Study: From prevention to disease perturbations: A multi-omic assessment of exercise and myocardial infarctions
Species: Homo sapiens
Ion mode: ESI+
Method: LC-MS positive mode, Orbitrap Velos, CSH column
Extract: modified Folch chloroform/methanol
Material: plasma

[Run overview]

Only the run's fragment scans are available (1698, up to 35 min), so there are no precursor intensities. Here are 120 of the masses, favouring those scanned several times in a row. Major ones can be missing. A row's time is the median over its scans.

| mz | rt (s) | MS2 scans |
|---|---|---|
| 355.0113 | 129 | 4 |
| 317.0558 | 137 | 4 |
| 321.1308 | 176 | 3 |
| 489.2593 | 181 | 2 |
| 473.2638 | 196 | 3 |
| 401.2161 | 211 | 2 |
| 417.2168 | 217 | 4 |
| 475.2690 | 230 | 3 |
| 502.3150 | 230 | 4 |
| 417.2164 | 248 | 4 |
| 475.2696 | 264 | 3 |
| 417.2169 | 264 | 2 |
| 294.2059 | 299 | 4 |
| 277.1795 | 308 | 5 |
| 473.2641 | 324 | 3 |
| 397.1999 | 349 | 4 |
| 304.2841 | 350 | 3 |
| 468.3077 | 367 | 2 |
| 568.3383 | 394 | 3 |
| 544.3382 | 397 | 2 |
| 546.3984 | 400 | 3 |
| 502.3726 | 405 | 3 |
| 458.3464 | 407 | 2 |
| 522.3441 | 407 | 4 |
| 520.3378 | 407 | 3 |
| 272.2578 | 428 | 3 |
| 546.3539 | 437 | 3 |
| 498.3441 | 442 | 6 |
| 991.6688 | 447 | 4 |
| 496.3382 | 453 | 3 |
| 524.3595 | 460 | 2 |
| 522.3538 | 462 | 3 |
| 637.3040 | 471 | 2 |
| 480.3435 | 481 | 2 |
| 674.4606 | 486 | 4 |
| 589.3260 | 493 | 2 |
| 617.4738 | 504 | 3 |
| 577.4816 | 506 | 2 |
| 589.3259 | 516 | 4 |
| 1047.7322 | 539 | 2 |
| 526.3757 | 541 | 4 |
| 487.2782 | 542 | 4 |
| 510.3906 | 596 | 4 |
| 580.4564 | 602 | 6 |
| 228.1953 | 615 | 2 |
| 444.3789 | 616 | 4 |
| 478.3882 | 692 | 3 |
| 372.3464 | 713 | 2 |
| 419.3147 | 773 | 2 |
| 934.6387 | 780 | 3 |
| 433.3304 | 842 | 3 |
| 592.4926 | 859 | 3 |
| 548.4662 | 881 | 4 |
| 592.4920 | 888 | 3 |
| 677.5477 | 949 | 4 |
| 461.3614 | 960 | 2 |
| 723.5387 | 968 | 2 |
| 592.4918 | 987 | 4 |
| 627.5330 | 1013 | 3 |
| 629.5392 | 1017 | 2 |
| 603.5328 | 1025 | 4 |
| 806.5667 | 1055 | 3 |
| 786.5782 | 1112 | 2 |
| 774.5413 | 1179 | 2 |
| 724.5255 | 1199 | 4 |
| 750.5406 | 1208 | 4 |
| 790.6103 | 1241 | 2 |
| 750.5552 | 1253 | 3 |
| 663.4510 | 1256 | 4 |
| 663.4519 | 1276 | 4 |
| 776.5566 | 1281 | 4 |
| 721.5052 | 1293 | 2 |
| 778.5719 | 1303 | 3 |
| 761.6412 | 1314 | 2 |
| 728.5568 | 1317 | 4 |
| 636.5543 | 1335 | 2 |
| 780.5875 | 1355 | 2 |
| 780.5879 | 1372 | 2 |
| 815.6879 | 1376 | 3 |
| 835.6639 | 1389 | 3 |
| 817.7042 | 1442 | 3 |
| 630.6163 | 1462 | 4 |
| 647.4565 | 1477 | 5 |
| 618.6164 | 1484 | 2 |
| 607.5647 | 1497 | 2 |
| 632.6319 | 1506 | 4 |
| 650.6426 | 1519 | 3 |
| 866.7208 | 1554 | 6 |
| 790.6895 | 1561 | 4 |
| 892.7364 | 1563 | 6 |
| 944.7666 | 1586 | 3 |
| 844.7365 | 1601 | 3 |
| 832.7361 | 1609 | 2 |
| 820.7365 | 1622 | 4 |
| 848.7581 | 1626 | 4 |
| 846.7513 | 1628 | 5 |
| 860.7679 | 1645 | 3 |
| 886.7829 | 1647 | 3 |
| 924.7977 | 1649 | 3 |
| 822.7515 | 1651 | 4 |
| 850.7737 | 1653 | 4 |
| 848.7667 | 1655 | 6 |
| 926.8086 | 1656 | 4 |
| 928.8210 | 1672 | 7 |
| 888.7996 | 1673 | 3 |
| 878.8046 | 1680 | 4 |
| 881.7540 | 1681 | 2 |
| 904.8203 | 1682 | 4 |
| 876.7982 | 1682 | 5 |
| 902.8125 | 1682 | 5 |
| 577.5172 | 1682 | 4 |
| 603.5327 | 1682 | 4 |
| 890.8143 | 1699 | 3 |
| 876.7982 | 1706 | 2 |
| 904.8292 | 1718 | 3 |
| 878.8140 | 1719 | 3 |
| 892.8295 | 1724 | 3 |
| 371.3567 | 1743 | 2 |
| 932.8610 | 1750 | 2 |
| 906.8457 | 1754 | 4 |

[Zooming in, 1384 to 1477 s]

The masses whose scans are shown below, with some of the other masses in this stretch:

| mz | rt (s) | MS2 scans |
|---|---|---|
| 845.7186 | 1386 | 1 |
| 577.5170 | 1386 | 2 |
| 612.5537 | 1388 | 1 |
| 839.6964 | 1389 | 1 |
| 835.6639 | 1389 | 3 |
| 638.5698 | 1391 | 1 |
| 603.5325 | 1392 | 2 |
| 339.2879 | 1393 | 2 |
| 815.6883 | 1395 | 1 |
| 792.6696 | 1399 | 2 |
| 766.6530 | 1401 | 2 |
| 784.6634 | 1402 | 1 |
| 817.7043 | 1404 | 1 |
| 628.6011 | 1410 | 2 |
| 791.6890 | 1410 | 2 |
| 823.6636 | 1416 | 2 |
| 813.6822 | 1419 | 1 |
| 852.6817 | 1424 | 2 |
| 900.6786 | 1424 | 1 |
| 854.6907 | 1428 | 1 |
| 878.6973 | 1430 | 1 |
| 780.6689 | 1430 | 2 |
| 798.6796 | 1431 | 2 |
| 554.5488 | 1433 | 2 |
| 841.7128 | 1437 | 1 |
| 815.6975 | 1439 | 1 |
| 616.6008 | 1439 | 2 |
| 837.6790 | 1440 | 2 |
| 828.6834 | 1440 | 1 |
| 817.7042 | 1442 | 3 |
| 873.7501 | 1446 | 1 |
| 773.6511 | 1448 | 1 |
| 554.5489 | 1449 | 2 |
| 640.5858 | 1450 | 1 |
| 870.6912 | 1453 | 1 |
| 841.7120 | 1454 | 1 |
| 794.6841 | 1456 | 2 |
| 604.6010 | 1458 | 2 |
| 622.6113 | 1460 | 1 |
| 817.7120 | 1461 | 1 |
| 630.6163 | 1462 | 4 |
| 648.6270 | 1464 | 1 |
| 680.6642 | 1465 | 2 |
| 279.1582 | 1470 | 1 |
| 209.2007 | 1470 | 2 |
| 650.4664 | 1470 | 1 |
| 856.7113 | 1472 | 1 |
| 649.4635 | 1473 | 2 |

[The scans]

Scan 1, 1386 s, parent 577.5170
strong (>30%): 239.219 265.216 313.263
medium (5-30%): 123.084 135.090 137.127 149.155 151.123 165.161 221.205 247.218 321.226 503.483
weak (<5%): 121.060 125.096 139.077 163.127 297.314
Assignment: Best ion formula, uncertain: C37H69O4+.

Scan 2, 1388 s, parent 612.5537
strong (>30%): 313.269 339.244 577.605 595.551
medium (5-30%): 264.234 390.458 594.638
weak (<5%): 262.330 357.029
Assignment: Best ion formula, uncertain: C37H74NO5+.

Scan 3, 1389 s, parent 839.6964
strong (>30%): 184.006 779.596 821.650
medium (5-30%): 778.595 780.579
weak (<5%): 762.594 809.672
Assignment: A weak lead: SM 44:3;O2, C49H95N2O6P, [M+H]+. This scan alone may not settle the call. (p = 0.68)

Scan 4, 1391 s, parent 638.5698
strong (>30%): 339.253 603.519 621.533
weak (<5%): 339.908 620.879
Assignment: Reads as inorganic or metal-containing ion. (p = 0.80)

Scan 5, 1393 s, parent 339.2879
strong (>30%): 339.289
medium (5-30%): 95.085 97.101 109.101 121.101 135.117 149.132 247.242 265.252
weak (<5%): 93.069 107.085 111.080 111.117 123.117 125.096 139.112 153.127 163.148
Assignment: Likely formula C21H40O4 ([M+H-H2O]+, ion C21H39O3+). (p = 0.84).
Assigned peaks: 93.069 C7H9+; 95.085 C7H11+; 97.101 C7H13+; 107.085 C8H11+; 109.101 C8H13+; 111.080 C7H11O+; 111.117 C8H15+; 121.101 C9H13+; 123.117 C9H15+; 125.096 C8H13O+; 135.117 C10H15+; 139.112 C9H15O+; 149.132 C11H17+; 153.127 C10H17O+; 163.148 C12H19+; 247.242 C18H31+ (C3H8O3 lost); 265.252 C18H33O+ (C3H6O2 lost); 339.289 C21H39O3+ precursor

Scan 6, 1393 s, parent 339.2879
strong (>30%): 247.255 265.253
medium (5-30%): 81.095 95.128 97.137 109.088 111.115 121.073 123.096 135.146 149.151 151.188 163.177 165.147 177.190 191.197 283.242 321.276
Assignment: Likely formula C21H38O3 ([M+H]+, ion C21H39O3+). Much of the strong signal is not assigned to this ion.

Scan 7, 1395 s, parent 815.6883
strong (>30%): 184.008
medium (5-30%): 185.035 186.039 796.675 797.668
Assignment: A weak lead: SM 42:2;O2, C47H93N2O6P, [M+H]+. What was isolated is the M+2 isotope of that ion. (p = 0.60)

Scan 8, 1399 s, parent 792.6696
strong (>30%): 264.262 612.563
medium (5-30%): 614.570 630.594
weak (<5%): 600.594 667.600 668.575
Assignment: A weak lead: HexCer 42:2;O2, C48H91NO8, [M+H-H2O]+. This scan alone may not settle the call. (p = 0.65).
Assigned peaks: 600.594 C37H78NO4+; 612.563 C45H72+•

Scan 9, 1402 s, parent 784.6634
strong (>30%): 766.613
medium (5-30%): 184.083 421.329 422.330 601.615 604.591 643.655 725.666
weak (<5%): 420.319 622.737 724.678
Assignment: Best ion formula, uncertain: C46H90NO8+. Much of the strong signal is not assigned to this ion.

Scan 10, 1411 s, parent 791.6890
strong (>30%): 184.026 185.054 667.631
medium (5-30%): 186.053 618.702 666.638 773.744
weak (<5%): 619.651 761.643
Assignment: Best ion formula, uncertain: C45H94N2O6P+. What was isolated is the M+2 isotope of that ion.

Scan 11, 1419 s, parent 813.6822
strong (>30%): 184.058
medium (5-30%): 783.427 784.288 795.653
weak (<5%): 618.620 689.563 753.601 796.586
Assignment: Best ion formula, uncertain: C47H94N2O6P+. This scan alone may not settle the call. Much of the strong signal is not assigned to this ion.

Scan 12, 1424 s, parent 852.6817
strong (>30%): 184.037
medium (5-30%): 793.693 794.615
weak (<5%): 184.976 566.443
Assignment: Likely formula C50H94NO7P ([M+H]+, ion C50H95NO7P+). (p = 0.92). Class: Glycerophospholipids. This scan alone may not settle the call.
Assigned peaks: 184.037 C4H11NO5P+; 794.615 C47H87O7P+•

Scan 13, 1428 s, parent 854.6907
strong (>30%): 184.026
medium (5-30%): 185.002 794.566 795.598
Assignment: Best ion formula, uncertain: C50H95NO7P+. What was isolated is the M+2 isotope of that ion.

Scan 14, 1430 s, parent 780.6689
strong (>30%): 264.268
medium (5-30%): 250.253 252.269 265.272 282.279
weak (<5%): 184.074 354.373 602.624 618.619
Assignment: Likely formula C47H91NO8 ([M+H-H2O]+, ion C47H90NO7+). (p = 0.98). Class: Sphingolipids.
Assigned peaks: 250.253 C17H32N+; 252.269 C17H34N+; 264.268 C18H34N+; 282.279 C18H36NO+; 602.624 C41H80NO+

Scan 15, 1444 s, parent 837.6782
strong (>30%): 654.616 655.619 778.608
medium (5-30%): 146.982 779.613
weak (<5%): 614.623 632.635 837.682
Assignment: Likely formula C47H95N2O6P ([M+Na]+, ion C47H95N2NaO6P+). (p = 0.99). Class: Sphingolipids.
Assigned peaks: 146.982 C2H5NaO4P+; 778.608 C44H86NNaO6P+ (C3H9N lost); 837.682 C47H95N2NaO6P+ precursor

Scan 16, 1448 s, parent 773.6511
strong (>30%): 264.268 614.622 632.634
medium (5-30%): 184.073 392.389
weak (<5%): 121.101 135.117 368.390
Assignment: The ion is C44H90N2O6P+. (p = 1.00). Class: Organic phosphoric acids and derivatives.
Assigned peaks: 184.073 C5H15NO4P+; 264.268 C18H34N+; 392.389 C26H50NO+; 614.622 C42H80NO+; 632.634 C42H82NO2+

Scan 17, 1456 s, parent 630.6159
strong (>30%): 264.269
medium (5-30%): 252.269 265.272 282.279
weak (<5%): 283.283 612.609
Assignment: ceramide; Cer 18:1;O2/24:1; C42H81NO3; [M+H-H2O]+. Double-bond positions are not determined.
Assigned peaks: 252.269 C17H34N+; 264.269 C18H34N+; 282.279 C18H36NO+

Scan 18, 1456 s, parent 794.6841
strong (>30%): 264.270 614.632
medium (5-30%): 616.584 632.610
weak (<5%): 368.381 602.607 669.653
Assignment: The ion is C48H92NO7+. This scan alone may not settle the call.

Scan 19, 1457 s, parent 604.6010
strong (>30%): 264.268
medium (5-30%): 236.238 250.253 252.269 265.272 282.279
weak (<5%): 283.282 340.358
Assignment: The fragments point to ceramide: Cer 18:1;O2/22:0, C40H79NO3, [M+H-H2O]+.
Assigned peaks: 236.238 C16H30N+; 250.253 C17H32N+; 252.269 C17H34N+; 264.268 C18H34N+; 282.279 C18H36NO+

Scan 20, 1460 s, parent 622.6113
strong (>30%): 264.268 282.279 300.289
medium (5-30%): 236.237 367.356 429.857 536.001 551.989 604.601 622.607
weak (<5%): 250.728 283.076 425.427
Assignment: Comes out with scan 19, and the two masses fit one molecule, C40H79NO3, as [M+H-H2O]+ there and [M+H]+ here. Fragments are those of a ceramide. Mass fits Cer 40:1;O2, C40H79NO3, as [M+H]+. Only the total of carbons and double bonds is known.
Assigned peaks: 236.237 C16H30N+; 264.268 C18H34N+; 282.279 C18H36NO+; 300.289 C18H38NO2+; 367.356 C24H47O2+; 604.601 C40H78NO2+ (H2O lost); 622.607 C40H80NO3+ precursor

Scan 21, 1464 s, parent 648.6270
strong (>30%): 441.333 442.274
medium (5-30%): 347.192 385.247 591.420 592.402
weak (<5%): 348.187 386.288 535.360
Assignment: The ion is C42H82NO3+. This scan alone may not settle the call.

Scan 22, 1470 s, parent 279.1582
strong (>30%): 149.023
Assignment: Likely formula C16H22O4 ([M+H]+, ion C16H23O4+). This scan alone may not settle the call. (p = 0.81).
Chance of each structure for C16H22O4 [M+H]+: Dibutyl phthalate, CCCCOC(=O)c1ccccc1C(=O)OCCCC, p=25%; Diisobutyl phthalate, CC(C)COC(=O)c1ccccc1C(=O)OCC(C)C, p=7%; Octyl hydrogen phthalate, CCCCCCCCOC(=O)c1ccccc1C(=O)O, p=5%; other, p=63%
Assigned peaks: 149.023 C8H5O3+

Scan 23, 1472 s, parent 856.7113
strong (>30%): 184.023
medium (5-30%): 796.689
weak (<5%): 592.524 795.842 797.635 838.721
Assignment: Best ion formula, uncertain: C50H99NO7P+. This scan alone may not settle the call.

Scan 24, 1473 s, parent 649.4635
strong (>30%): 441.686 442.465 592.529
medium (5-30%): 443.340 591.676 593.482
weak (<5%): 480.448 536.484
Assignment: Best ion formula, uncertain: C42H64O3P+. What was isolated is the M+2 isotope of that ion.

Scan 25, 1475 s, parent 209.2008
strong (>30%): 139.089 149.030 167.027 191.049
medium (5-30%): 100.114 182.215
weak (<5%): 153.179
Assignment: The ion is C13H25N2+. This scan alone may not settle the call. Much of the strong signal is not assigned to this ion.

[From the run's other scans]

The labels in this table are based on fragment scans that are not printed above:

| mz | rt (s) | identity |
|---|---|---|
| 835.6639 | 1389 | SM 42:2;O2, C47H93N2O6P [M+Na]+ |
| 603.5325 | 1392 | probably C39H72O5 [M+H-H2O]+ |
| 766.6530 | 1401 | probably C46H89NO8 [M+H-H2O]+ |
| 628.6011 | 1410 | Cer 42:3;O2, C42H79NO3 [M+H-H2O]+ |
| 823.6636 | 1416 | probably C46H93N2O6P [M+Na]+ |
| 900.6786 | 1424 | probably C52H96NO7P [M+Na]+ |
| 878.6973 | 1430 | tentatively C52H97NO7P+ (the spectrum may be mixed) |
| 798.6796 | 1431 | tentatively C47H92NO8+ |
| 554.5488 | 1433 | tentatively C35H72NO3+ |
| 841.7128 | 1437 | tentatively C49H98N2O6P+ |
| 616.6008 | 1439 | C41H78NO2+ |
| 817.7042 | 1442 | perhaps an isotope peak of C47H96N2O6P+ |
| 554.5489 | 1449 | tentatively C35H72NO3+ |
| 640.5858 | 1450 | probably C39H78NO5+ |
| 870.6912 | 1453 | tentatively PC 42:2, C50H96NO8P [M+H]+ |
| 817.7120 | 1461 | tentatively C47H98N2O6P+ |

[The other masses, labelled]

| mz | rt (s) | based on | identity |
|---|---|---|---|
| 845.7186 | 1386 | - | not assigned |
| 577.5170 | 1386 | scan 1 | tentatively C37H69O4+ |
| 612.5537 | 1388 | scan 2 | tentatively C37H74NO5+ |
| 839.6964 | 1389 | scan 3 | tentatively SM 44:3;O2, C49H95N2O6P [M+H]+ |
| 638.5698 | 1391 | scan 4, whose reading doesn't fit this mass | not assigned |
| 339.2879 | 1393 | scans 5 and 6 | probably C21H40O4 [M+H-H2O]+ |
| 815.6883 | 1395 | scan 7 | perhaps an isotope peak of C47H94N2O6P+ |
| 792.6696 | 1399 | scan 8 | tentatively HexCer 42:2;O2, C48H91NO8 [M+H-H2O]+ |
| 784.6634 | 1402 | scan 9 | tentatively C46H90NO8+ (the spectrum may be mixed) |
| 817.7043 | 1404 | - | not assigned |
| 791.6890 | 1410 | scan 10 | perhaps an isotope peak of C45H94N2O6P+ |
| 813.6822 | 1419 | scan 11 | tentatively C47H94N2O6P+ (the spectrum may be mixed) |
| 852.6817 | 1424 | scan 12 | probably C50H94NO7P [M+H]+ |
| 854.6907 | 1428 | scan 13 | perhaps an isotope peak of C50H95NO7P+ |
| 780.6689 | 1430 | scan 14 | probably C47H91NO8 [M+H-H2O]+ |
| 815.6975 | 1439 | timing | probably [M+H]+ of the molecule that gives 837.6790 (C47H95N2O6P) |
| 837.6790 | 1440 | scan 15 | probably C47H95N2O6P [M+Na]+ |
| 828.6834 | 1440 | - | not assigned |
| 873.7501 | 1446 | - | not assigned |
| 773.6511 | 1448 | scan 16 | C44H90N2O6P+ |
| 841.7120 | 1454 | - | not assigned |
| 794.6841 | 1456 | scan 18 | probably C48H92NO7+ |
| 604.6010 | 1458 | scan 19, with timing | probably [M+H-H2O]+ of the molecule that gives 622.6113 (Cer 40:1;O2) |
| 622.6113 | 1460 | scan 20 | Cer 40:1;O2, C40H79NO3 [M+H]+ |
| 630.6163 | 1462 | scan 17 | Cer 18:1;O2/24:1, C42H81NO3 [M+H-H2O]+ |
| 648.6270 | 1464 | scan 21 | probably C42H82NO3+ |
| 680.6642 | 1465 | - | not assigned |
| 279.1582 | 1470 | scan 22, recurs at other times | probably C16H22O4 [M+H]+ (perhaps background, or a peak's tail) |
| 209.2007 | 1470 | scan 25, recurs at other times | probably C13H25N2+ (the spectrum may be mixed) (perhaps background, or a peak's tail) |
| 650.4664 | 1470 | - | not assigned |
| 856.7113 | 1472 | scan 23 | tentatively C50H99NO7P+ |
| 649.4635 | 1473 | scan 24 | perhaps an isotope peak of C42H64O3P+ |

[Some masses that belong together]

- At 1440 s, 2 masses probably come from one molecule, C47H95N2O6P: 837.6790 [M+Na]+ and 815.6975 [M+H]+.
- At 1460 s, 2 masses probably come from one molecule, Cer 40:1;O2 (C40H79NO3): 622.6113 [M+H]+ and 604.6010 [M+H-H2O]+.